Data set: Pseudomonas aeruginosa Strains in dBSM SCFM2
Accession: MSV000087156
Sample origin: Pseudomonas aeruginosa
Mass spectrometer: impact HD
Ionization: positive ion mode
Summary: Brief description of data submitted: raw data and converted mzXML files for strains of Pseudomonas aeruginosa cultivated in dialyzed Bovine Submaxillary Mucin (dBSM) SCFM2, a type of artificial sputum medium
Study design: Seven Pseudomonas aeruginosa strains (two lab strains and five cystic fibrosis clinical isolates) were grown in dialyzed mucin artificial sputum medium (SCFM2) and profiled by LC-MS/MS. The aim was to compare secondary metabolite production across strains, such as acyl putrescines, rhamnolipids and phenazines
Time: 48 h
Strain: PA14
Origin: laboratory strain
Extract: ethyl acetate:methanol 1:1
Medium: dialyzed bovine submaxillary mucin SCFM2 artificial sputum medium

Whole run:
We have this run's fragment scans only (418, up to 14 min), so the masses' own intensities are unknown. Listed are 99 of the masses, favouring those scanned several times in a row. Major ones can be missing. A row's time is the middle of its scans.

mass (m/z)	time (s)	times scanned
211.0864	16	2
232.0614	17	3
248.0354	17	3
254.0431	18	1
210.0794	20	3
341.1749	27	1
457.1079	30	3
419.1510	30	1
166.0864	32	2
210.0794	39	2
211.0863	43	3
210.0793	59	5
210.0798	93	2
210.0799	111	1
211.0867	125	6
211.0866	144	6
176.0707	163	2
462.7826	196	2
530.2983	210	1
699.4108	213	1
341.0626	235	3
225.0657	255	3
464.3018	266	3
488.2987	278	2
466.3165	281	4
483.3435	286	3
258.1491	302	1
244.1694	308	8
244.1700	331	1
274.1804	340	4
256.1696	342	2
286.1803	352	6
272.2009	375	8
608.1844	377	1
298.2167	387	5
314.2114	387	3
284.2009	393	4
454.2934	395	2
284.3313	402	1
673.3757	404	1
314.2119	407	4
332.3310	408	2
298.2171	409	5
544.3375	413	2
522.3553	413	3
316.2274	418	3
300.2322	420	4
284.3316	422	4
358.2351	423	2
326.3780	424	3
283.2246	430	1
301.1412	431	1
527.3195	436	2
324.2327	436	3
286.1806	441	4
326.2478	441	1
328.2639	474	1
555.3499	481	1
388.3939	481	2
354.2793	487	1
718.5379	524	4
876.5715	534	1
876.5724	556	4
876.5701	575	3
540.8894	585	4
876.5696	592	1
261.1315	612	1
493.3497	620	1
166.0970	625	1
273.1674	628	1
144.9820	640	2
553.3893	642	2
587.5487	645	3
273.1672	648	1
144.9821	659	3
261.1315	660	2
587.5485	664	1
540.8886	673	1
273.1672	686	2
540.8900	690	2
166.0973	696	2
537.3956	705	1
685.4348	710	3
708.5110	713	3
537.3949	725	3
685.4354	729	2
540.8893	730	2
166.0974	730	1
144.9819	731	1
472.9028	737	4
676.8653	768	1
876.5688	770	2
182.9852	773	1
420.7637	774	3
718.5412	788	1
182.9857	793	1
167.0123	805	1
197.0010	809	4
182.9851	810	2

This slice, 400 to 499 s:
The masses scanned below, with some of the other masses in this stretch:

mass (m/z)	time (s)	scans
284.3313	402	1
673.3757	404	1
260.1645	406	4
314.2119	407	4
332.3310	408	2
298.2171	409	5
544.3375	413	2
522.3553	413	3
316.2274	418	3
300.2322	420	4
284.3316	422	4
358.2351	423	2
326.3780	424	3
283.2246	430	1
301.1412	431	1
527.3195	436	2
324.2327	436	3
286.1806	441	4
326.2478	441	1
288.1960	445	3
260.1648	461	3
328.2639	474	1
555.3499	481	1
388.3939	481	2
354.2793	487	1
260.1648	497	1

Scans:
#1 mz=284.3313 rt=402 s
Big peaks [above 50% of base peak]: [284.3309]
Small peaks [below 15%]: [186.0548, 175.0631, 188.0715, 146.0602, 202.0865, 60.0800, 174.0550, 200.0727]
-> Ion formula probably C19H42N+.

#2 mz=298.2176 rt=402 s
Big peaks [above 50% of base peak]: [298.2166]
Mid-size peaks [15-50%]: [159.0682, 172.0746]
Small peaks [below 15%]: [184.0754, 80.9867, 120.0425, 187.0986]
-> [M+H]+ of C20H27NO; a weak lead is CCCCCCCCC=CCc1cc(=O)c2ccccc2[nH]1 or something close to it. (p = 0.50). Likely class: Quinolines and derivatives.
Annotated peaks:
159.0682 = C10H9NO+•
172.0746 = C11H10NO+
184.0754 = C12H10NO+
298.2166 = C20H28NO+ precursor

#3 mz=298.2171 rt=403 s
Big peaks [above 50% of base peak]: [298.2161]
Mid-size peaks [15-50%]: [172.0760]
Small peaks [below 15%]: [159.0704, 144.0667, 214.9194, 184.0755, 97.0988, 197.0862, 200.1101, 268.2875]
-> [M+H]+ of C20H27NO; a weak lead is CCCCCCCCC=CCc1cc(=O)c2ccccc2[nH]1 or something close to it. (p = 0.63). Likely class: Quinolines and derivatives. This scan alone may not settle the call.
Candidates for C20H27NO [M+H]+, with the chance of each:
CCCCCCCCC=CCc1cc(=O)c2ccccc2[nH]1, p=0.47
2-[(E)-dec-1-enyl]-1-methylquinolin-4-one, CCCCCCCCC=Cc1cc(=O)c2ccccc2n1C, p=0.05
2-octyl-1-prop-1-enylquinolin-4-one, CC=Cn1c(CCCCCCCC)cc(=O)c2ccccc21, p=0.04
something else, p=0.44
Annotated peaks:
172.0760 = C11H10NO+
184.0755 = C12H10NO+
298.2161 = C20H28NO+ precursor

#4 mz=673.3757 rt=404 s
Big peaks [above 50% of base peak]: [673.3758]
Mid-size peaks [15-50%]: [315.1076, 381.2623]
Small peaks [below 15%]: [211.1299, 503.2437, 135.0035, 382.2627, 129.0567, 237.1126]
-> [M+Na]+ of C32H58O13; a weak lead is Rha-Rha-C10-C10, CCCCCCCC(CC(=O)O)OC(=O)CC(CCCCCCC)OC1OC(C)C(O)C(O)C1OC1OC(C)C(O)C(O)C1O or something close to it. (p = 0.63). Likely class: Fatty Acyls.
Annotated peaks:
211.1299 = C10H20NaO3+
237.1126 = C13H17O4+
315.1076 = C14H19O8+
381.2623 = C22H37O5+
503.2437 = C22H40NaO11+
673.3758 = C32H58NaO13+ precursor

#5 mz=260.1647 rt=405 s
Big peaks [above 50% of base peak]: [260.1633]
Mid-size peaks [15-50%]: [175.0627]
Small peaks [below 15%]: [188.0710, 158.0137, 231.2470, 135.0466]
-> Likely 2-heptyl-3-hydroxy-4(1H)-Quinolone, CCCCCCCc1nc2ccccc2c(O)c1O (C16H21NO2, [M+H]+). (p = 0.77). Likely class: Quinolines and derivatives.
Candidates for C16H21NO2 [M+H]+, with the chance of each:
2-heptyl-3-hydroxy-4(1H)-Quinolone, CCCCCCCc1nc2ccccc2c(O)c1O, p=0.77
something else, p=0.23
Annotated peaks:
175.0627 = C10H9NO2+•
188.0710 = C11H10NO2+ (piece *CCc1nc2ccccc2c(O)c1O)
260.1633 = C16H22NO2+ precursor

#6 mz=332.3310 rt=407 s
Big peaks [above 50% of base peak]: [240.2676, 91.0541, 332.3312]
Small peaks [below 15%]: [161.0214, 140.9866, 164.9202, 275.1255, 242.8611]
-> [M]+ of C23H42N; a weak lead is Benzyl-dimethyl-tetradecylammonium, CCCCCCCCCCCCCC[N+](C)(C)Cc1ccccc1 or something close to it. (p = 0.55). Likely class: Benzene and substituted derivatives.
Annotated peaks:
91.0541 = C7H7+
240.2676 = C16H34N+ (loss of C7H8)
332.3312 = C23H42N+ precursor

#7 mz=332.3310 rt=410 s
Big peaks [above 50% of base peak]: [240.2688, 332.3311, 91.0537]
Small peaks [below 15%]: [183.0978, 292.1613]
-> [M]+ of C23H42N: Benzyl-dimethyl-tetradecylammonium, CCCCCCCCCCCCCC[N+](C)(C)Cc1ccccc1, or an isomer much like it. (p = 0.91). Likely class: Benzene and substituted derivatives.
Candidates, with the chance of each:
Benzyl-dimethyl-tetradecylammonium, CCCCCCCCCCCCCC[N+](C)(C)Cc1ccccc1 as [M]+, p=0.44
N-benzyl-14-methylpentadecan-1-amine, CC(C)CCCCCCCCCCCCCNCc1ccccc1 as [M+H]+, p=0.06
N-benzylhexadecan-1-amine, CCCCCCCCCCCCCCCCNCc1ccccc1 as [M+H]+, p=0.04
something else, p=0.46
Annotated peaks:
91.0537 = C7H7+
240.2688 = C16H34N+ (loss of C7H8)
332.3311 = C23H42N+ precursor

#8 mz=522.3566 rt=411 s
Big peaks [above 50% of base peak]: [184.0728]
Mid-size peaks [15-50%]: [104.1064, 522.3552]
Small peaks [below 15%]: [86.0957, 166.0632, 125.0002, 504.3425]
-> Level 3: LPC 18:1 | C26H52NO7P | [M+H]+.
Annotated peaks:
86.0957 = C5H12N+
104.1064 = C5H14NO+
125.0002 = C2H6O4P+
166.0632 = C5H13NO3P+
184.0728 = C5H15NO4P+
504.3425 = C26H51NO6P+ (loss of H2O)
522.3552 = C26H53NO7P+ precursor

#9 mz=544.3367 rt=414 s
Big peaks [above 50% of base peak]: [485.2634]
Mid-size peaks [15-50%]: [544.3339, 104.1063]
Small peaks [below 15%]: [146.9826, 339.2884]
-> Comes out with scan 8, and together they fit one molecule, C26H52NO7P, as [M+H]+ there and [M+Na]+ here. The ion is then C26H52NNaO7P+.
Annotated peaks:
104.1063 = C5H14NO+
339.2884 = C21H39O3+
485.2634 = C23H43NaO7P+ (loss of C3H9N)
544.3339 = C26H52NNaO7P+ precursor

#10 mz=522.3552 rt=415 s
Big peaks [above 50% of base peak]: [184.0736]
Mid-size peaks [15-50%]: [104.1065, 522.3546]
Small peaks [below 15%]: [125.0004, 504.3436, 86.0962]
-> LPC 18:1, C26H52NO7P, [M+H]+; lysophosphatidylcholine by its class-specific fragments.
Annotated peaks:
86.0962 = C5H12N+
104.1065 = C5H14NO+
125.0004 = C2H6O4P+
184.0736 = C5H15NO4P+
504.3436 = C26H51NO6P+ (loss of H2O)
522.3546 = C26H53NO7P+ precursor

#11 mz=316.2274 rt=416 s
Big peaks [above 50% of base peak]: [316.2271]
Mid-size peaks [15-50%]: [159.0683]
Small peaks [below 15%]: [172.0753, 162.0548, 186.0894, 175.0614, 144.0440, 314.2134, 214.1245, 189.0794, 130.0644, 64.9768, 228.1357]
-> C20H30NO2+; most likely C20H29NO2 as [M+H]+. No structure assigned. (p = 0.97). Likely class: Quinolines and derivatives.
Candidates for C20H29NO2 [M+H]+, with the chance of each:
CCCCCCCCCCCc1cc(O)c2ccccc2[n+]1[O-] (in silico), p=0.13
something else, p=0.87
Annotated peaks:
130.0644 = C9H8N+
144.0440 = C9H6NO+
159.0683 = C10H9NO+•
162.0548 = C9H8NO2+
172.0753 = C11H10NO+
316.2271 = C20H30NO2+ precursor

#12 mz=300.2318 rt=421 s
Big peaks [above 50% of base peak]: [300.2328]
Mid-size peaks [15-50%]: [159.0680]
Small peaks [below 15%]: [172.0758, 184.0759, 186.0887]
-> [M+H]+ of C20H29NO; a weak lead is 2-Undecyl-4(1H)-quinolinone, CCCCCCCCCCCc1cc(=O)c2ccccc2[nH]1 or something close to it. (p = 0.66). Likely class: Quinolines and derivatives.
Annotated peaks:
159.0680 = C10H9NO+•
172.0758 = C11H10NO+
300.2328 = C20H30NO+ precursor

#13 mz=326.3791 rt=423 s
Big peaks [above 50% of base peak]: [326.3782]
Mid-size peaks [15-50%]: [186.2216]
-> Likely Didecyl-dimethylammonium, CCCCCCCCCC[N+](C)(C)CCCCCCCCCC or a close isomer (C22H48N, [M]+). (p = 0.76). Likely class: Organonitrogen compounds. This scan alone may not settle the call.
Annotated peaks:
186.2216 = C12H28N+
326.3782 = C22H48N+ precursor

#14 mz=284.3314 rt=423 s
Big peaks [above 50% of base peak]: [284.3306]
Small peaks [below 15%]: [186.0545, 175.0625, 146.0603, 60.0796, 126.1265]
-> Ion formula probably C19H42N+.

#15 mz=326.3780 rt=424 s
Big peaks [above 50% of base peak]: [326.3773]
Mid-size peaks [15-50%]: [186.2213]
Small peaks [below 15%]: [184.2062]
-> Likely Didecyl-dimethylammonium, CCCCCCCCCC[N+](C)(C)CCCCCCCCCC or a close isomer (C22H48N, [M]+). (p = 0.80). Likely class: Organonitrogen compounds. This scan alone may not settle the call.
Annotated peaks:
184.2062 = C12H26N+
186.2213 = C12H28N+
326.3773 = C22H48N+ precursor

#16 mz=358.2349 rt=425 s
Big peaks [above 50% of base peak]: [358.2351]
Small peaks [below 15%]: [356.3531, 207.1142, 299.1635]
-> Ion formula probably C20H33NNaO3+. This scan alone may not settle the call.

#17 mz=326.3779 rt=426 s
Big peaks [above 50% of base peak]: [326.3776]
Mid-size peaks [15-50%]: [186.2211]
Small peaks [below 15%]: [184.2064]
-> Composition C22H48N+; not identified further. (p = 0.98). Likely class: Organonitrogen compounds. This scan alone may not settle the call.
Annotated peaks:
184.2064 = C12H26N+
186.2211 = C12H28N+
326.3776 = C22H48N+ precursor

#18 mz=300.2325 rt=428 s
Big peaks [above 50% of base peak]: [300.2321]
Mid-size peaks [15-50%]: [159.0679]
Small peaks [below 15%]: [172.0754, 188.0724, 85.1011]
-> C20H30NO+; most likely C20H29NO as [M+H]+. No structure assigned. (p = 0.91). Likely class: Quinolines and derivatives.
Candidates for C20H29NO [M+H]+, with the chance of each:
1-methyl-2-n-decylquinolin-4(1h)-one, CCCCCCCCCCc1cc(=O)c2ccccc2n1C, p=0.33
2-Undecyl-4(1H)-quinolinone, CCCCCCCCCCCc1cc(=O)c2ccccc2[nH]1, p=0.13
something else, p=0.54
Annotated peaks:
85.1011 = C6H13+
159.0679 = C10H9NO+•
172.0754 = C11H10NO+
300.2321 = C20H30NO+ precursor

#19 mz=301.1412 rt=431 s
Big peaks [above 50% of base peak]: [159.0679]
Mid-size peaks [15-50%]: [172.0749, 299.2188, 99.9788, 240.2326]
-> Ion formula probably C14H17N6O2+. (p = 0.51).
Annotated peaks:
159.0679 = C10H9NO+•
172.0749 = C11H10NO+

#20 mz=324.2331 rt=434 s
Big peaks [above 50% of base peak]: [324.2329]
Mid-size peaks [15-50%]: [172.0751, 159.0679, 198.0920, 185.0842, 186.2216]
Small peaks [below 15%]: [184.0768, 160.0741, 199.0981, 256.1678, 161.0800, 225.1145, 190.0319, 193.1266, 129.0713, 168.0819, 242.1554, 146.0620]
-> Ion formula probably C22H30NO+. This ion alone may not settle the call. (p = 0.70).
Annotated peaks:
159.0679 = C10H9NO+•
172.0751 = C11H10NO+
185.0842 = C12H11NO+•
198.0920 = C13H12NO+
324.2329 = C22H30NO+ precursor

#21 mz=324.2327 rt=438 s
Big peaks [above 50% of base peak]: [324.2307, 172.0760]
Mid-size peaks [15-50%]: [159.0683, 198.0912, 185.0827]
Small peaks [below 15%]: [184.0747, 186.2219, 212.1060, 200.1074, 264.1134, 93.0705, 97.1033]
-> Composition C22H30NO+; not identified further. (p = 1.00). Likely class: Quinolines and derivatives.
Annotated peaks:
93.0705 = C7H9+
159.0683 = C10H9NO+•
172.0760 = C11H10NO+
184.0747 = C12H10NO+
185.0827 = C12H11NO+•
198.0912 = C13H12NO+
200.1074 = C13H14NO+
212.1060 = C14H14NO+
324.2307 = C22H30NO+ precursor

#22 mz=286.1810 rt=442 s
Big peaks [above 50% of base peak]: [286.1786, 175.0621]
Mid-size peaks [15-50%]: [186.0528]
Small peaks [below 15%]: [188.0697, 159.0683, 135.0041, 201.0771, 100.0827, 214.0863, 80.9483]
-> Ion formula probably C18H24NO2+. (p = 0.67).
Candidates for C18H23NO2 [M+H]+, with the chance of each:
CCCCCCCC=Cc1[nH]c2ccccc2c(=O)c1O (in silico), p=0.16
something else, p=0.84
Annotated peaks:
159.0683 = C10H9NO+•
175.0621 = C10H9NO2+•
188.0697 = C11H10NO2+ (loss of C7H14)
214.0863 = C13H12NO2+ (loss of C5H12)
286.1786 = C18H24NO2+ precursor

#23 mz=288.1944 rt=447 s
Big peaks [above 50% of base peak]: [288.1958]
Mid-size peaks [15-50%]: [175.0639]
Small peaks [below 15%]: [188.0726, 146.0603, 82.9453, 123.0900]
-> Ion formula probably C18H26NO2+. This scan alone may not settle the call.

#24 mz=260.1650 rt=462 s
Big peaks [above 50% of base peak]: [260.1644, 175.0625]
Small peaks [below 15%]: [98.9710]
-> [M+H]+ of C16H21NO2; a weak lead is 2-heptyl-3-hydroxy-4(1H)-Quinolone, CCCCCCCc1nc2ccccc2c(O)c1O or something close to it. This scan alone may not settle the call. (p = 0.58).
Candidates for C16H21NO2 [M+H]+, with the chance of each:
2-heptyl-3-hydroxy-4(1H)-Quinolone, CCCCCCCc1nc2ccccc2c(O)c1O, p=0.37
something else, p=0.63
Annotated peaks:
175.0625 = C10H9NO2+•
260.1644 = C16H22NO2+ precursor

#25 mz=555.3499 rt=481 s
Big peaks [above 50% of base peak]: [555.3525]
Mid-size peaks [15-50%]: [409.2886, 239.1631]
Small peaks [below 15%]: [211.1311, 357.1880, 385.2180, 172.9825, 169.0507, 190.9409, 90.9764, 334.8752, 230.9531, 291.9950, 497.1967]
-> Composition C28H52NaO9+; not identified further. This scan alone may not settle the call.

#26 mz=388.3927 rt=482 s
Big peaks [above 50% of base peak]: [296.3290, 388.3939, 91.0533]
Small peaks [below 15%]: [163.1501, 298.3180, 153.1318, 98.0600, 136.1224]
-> [M]+ of C27H50N; a weak lead is N-Benzyldimethylstearyl ammonium, CCCCCCCCCCCCCCCCCC[N+](C)(C)Cc1ccccc1 or something close to it.

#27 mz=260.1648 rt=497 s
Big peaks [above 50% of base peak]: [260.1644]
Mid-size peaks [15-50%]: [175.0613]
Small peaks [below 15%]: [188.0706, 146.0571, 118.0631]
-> Tentatively 2-heptyl-3-hydroxy-4(1H)-Quinolone, CCCCCCCc1nc2ccccc2c(O)c1O (C16H21NO2, [M+H]+).

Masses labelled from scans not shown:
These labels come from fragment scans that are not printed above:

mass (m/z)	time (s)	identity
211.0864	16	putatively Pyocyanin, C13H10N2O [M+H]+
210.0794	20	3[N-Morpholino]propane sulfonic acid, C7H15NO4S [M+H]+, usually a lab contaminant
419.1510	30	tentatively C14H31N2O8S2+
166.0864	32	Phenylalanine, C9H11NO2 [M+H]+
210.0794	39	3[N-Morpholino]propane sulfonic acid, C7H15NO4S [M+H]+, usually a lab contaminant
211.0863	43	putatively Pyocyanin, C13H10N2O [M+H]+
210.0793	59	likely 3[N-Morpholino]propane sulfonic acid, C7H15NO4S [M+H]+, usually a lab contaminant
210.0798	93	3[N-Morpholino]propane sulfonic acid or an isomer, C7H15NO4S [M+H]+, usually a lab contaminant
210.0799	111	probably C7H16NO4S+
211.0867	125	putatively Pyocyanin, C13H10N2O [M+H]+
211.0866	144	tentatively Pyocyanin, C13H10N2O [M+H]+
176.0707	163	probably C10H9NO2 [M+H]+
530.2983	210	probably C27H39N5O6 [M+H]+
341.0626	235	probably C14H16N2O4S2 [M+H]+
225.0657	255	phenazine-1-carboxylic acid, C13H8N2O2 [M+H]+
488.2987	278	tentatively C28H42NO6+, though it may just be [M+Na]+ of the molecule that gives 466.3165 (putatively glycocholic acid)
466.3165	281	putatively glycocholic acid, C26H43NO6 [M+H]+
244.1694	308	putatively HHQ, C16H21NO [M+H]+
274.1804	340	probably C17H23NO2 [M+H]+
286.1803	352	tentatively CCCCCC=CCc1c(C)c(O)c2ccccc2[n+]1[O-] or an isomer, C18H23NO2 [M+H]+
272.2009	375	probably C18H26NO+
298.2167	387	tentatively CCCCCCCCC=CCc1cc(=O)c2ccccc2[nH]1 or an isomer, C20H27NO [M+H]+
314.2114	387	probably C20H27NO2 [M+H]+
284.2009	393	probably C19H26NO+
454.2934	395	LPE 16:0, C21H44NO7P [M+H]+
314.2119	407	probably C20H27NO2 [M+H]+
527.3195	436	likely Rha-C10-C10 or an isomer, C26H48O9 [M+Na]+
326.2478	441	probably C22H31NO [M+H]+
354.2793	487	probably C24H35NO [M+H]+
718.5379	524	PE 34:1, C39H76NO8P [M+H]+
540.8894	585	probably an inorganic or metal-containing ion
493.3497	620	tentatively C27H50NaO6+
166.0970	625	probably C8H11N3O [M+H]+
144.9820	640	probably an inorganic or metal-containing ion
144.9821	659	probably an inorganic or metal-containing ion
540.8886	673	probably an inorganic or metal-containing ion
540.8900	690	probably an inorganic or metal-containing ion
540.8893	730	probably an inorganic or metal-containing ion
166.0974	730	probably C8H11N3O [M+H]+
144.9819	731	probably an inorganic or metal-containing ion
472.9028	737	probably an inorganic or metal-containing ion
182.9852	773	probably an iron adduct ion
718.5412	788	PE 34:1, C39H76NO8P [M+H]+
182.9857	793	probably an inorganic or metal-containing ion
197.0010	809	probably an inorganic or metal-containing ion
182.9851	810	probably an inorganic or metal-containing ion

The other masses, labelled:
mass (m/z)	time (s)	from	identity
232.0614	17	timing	probably [M+Na]+ of the molecule that gives 210.0794 (3[N-Morpholino]propane sulfonic acid), usually a lab contaminant
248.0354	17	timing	probably [M+K]+ of the molecule that gives 210.0794 (3[N-Morpholino]propane sulfonic acid), usually a lab contaminant
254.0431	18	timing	probably [M+2Na-H]+ of the molecule that gives 210.0794 (3[N-Morpholino]propane sulfonic acid), usually a lab contaminant
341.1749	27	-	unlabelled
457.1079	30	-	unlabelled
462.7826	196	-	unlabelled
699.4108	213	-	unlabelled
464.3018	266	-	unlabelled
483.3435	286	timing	probably [M+NH4]+ of the molecule that gives 466.3165 (putatively glycocholic acid)
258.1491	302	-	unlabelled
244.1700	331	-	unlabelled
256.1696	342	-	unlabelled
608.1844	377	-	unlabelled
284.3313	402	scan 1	tentatively C19H42N+
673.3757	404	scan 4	tentatively Rha-Rha-C10-C10 or an isomer, C32H58O13 [M+Na]+
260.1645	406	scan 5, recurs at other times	likely 2-heptyl-3-hydroxy-4(1H)-Quinolone, C16H21NO2 [M+H]+ (perhaps background, or a peak's tail)
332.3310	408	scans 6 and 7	Benzyl-dimethyl-tetradecylammonium or an isomer, C23H42N [M]+, usually a lab contaminant
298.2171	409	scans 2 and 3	tentatively CCCCCCCCC=CCc1cc(=O)c2ccccc2[nH]1 or an isomer, C20H27NO [M+H]+
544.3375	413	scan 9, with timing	probably [M+Na]+ of the molecule that gives 522.3553 (LPC 18:1)
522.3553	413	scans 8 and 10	LPC 18:1, C26H52NO7P [M+H]+
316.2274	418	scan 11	probably C20H29NO2 [M+H]+
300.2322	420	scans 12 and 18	tentatively 2-Undecyl-4(1H)-quinolinone or an isomer, C20H29NO [M+H]+
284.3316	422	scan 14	tentatively C19H42N+
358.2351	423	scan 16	tentatively C20H33NNaO3+
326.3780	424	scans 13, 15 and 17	likely Didecyl-dimethylammonium or an isomer, C22H48N [M]+, usually a lab contaminant
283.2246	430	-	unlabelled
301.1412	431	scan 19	tentatively C14H17N6O2+
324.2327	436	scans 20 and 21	tentatively C22H30NO+
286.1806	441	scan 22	tentatively C18H24NO2+
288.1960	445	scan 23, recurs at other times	tentatively C18H26NO2+ (perhaps background, or a peak's tail)
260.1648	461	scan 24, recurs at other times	tentatively 2-heptyl-3-hydroxy-4(1H)-Quinolone or an isomer, C16H21NO2 [M+H]+ (perhaps background, or a peak's tail)
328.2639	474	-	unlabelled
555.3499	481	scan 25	probably C28H52NaO9+
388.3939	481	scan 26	tentatively N-Benzyldimethylstearyl ammonium or an isomer, C27H50N [M]+, usually a lab contaminant
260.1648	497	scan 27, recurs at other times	tentatively 2-heptyl-3-hydroxy-4(1H)-Quinolone, C16H21NO2 [M+H]+ (perhaps background, or a peak's tail)
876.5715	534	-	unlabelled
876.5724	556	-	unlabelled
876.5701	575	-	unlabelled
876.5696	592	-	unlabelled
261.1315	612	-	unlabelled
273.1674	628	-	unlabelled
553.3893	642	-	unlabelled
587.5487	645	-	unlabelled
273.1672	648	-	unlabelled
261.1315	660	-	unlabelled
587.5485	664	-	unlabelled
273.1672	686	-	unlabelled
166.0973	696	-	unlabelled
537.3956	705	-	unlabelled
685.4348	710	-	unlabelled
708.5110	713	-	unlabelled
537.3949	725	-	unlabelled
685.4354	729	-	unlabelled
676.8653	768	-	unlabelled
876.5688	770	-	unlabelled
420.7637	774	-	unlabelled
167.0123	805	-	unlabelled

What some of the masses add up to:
- At 20 s, 4 masses probably come from one molecule, 3[N-Morpholino]propane sulfonic acid (C7H15NO4S), usually a lab contaminant: 210.0794 [M+H]+, 232.0614 [M+Na]+, 248.0354 [M+K]+ and 254.0431 [M+2Na-H]+.
- At 281 s, 2 masses probably come from one molecule, putatively glycocholic acid (C26H43NO6): 466.3165 [M+H]+ and 483.3435 [M+NH4]+.
- At 413 s, 2 masses probably come from one molecule, LPC 18:1 (C26H52NO7P): 522.3553 [M+H]+ and 544.3375 [M+Na]+.